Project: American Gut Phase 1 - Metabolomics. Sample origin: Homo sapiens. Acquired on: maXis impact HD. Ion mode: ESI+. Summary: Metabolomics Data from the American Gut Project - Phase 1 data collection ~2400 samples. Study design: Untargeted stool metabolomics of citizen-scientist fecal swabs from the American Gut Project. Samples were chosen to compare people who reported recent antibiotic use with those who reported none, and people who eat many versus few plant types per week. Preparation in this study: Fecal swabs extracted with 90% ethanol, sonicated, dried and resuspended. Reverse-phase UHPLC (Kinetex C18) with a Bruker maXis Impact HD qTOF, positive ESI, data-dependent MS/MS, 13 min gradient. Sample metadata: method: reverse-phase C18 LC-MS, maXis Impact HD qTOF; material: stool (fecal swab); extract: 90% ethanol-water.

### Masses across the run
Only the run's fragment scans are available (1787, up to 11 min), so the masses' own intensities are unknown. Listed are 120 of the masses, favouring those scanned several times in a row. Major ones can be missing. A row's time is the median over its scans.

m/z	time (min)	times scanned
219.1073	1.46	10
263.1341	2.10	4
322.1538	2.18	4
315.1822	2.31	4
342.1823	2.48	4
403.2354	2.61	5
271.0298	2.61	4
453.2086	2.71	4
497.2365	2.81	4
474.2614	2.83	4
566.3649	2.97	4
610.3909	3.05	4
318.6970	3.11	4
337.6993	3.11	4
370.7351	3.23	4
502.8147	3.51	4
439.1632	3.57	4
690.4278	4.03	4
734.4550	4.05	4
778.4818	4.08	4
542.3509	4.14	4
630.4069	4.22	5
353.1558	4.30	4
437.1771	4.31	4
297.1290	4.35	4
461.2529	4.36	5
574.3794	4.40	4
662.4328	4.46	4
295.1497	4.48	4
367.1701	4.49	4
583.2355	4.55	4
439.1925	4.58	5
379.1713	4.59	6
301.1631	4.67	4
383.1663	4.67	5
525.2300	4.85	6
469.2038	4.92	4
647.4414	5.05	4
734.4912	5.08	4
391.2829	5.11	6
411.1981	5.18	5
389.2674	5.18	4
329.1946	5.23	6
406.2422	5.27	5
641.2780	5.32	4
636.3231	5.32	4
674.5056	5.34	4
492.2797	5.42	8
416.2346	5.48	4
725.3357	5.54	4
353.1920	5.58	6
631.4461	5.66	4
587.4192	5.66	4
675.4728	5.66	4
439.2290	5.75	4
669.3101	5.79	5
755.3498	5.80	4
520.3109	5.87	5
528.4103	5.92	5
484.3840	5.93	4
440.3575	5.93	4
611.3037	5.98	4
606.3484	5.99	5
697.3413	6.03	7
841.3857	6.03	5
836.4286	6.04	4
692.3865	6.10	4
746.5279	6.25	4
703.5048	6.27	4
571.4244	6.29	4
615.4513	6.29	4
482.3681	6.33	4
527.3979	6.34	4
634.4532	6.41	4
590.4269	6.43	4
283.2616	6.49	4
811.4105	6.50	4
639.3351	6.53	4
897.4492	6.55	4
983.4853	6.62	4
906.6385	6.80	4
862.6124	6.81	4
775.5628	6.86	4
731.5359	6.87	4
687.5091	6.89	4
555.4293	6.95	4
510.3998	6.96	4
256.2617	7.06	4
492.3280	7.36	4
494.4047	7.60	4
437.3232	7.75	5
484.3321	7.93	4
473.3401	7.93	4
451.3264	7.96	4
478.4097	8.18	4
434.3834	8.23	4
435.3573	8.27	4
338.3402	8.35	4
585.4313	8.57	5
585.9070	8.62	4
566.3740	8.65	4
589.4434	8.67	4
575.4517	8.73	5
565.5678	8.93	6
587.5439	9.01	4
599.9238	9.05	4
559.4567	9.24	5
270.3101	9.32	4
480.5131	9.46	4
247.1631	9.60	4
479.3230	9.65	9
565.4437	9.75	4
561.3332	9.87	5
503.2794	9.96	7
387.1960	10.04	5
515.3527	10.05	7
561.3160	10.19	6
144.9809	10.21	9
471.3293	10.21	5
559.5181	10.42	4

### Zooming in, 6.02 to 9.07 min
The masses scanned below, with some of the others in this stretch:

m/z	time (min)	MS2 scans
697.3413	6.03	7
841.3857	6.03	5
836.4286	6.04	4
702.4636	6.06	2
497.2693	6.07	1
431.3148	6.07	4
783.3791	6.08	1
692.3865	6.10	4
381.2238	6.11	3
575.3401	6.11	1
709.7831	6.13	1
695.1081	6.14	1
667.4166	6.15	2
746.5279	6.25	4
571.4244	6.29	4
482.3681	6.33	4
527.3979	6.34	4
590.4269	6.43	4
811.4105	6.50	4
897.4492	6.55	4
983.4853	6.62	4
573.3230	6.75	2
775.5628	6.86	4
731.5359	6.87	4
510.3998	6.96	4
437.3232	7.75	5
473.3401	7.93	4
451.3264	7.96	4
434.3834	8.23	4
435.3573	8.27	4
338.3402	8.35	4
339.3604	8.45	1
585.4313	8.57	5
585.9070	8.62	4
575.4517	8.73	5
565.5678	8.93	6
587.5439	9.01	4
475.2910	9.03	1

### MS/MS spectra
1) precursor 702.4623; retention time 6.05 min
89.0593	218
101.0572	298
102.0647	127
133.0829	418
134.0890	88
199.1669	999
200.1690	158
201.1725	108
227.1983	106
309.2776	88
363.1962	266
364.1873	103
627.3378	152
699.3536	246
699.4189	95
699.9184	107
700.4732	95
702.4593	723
Ion formula probably C33H68NO14+. This scan alone may not settle the call. Some main peaks are unassigned, so the spectrum may be mixed.

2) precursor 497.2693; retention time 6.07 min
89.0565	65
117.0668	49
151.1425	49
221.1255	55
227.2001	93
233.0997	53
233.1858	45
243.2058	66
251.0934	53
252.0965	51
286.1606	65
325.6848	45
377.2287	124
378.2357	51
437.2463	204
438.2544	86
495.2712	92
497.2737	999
Losses from the precursor: C2H4O2 to 437.2463.

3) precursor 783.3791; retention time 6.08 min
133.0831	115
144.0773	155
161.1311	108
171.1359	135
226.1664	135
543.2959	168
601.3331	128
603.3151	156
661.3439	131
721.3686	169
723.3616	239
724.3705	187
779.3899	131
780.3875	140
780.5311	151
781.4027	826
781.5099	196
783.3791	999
Losses from the precursor: C6H12O6 to 603.3151.

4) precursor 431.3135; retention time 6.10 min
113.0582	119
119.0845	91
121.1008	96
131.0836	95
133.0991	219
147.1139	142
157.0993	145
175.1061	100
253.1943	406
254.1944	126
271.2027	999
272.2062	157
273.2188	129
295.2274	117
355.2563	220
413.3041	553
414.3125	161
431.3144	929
Composition C27H43O4+; not identified further. This scan alone may not settle the call.

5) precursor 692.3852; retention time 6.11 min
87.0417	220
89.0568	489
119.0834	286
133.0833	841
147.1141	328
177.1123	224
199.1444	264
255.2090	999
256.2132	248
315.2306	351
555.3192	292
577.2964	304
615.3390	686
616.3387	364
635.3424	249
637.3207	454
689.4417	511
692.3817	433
Ion formula probably C33H58NO14+. This scan alone may not settle the call.

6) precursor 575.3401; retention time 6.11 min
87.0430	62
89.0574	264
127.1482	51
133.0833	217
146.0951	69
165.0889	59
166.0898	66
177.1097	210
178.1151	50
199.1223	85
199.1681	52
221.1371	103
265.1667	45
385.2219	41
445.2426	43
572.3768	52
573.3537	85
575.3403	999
Fragments with one fitting formula: 127.1482 C9H19+, 87.0430 C4H7O2+.

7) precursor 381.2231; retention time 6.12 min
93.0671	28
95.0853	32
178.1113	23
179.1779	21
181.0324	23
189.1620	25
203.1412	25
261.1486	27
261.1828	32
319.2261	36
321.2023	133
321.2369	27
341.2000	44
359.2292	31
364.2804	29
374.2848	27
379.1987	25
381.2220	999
Ion formula probably C19H34NaO6+. This scan alone may not settle the call.

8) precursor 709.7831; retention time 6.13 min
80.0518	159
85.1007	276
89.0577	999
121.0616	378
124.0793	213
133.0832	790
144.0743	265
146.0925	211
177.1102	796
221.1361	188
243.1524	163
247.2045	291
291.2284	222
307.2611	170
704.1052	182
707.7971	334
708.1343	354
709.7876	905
Fragments with one fitting formula: 85.1007 C6H13+.

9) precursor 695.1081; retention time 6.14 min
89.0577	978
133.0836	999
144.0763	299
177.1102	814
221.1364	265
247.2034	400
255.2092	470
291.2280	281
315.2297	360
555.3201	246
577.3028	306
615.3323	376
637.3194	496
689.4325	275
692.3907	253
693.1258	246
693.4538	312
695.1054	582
Fragments with one fitting formula: 144.0763 C5H10N3O2+.

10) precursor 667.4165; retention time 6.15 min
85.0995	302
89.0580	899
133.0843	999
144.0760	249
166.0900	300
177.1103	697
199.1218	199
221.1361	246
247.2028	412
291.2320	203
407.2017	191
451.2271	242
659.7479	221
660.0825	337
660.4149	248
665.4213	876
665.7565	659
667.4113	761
Fragments with one fitting formula: 144.0760 C5H10N3O2+.

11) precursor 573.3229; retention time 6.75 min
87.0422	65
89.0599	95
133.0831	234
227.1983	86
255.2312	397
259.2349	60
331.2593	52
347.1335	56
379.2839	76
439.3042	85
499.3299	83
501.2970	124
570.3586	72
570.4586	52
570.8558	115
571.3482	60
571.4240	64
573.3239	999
Fragments with one fitting formula: 89.0599 C4H9O2+. Possible markers: 89.0599 (polyethylene glycol unit).

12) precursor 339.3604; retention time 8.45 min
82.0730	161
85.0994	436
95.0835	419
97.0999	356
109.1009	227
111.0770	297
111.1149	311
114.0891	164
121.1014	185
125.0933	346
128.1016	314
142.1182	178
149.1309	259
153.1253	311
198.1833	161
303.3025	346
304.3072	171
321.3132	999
Fragments with one fitting formula: 121.1014 C9H13+, 109.1009 C8H13+.

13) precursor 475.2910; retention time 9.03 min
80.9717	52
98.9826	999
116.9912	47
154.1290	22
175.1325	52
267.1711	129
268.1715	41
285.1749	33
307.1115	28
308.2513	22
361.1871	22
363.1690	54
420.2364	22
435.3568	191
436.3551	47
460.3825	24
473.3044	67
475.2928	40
Ion formula probably C25H39N4O5+. This spectrum alone may not be enough to confirm it. Some main peaks are unassigned, so the spectrum may be mixed.

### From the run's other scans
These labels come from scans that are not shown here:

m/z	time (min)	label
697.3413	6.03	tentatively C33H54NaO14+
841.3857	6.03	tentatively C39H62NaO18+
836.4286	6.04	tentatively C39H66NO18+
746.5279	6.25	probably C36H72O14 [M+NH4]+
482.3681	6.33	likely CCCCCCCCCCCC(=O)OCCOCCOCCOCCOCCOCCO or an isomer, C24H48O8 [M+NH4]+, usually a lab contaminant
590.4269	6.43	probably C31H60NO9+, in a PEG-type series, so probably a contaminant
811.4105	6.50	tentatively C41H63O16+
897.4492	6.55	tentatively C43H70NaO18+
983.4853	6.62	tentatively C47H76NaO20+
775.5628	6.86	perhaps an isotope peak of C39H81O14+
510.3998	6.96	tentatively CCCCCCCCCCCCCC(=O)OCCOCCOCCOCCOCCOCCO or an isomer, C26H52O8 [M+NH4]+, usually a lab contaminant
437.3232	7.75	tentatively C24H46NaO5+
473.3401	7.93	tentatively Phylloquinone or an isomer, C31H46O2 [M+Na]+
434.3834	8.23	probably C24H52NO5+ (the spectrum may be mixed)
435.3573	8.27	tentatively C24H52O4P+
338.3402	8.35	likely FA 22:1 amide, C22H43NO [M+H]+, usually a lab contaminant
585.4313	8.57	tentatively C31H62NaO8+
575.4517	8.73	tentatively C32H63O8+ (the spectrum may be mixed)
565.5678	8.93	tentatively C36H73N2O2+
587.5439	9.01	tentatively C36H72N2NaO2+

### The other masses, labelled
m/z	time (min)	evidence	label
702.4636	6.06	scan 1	tentatively C33H68NO14+ (the spectrum may be mixed)
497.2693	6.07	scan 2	unknown
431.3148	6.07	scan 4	probably C27H43O4+
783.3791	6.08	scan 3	unknown
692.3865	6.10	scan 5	tentatively C33H58NO14+
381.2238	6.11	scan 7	tentatively C19H34NaO6+
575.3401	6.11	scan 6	unknown
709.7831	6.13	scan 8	unknown
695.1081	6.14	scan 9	unknown
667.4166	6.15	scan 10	unknown
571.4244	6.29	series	probably an ethoxylated polymer, one of a series with steps of C2H4O
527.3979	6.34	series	probably an ethoxylated polymer, one of a series with steps of C2H4O
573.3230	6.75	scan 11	unknown
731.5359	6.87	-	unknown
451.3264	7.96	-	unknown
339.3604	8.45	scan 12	unknown
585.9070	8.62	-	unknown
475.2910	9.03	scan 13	tentatively C25H39N4O5+ (the spectrum may be mixed)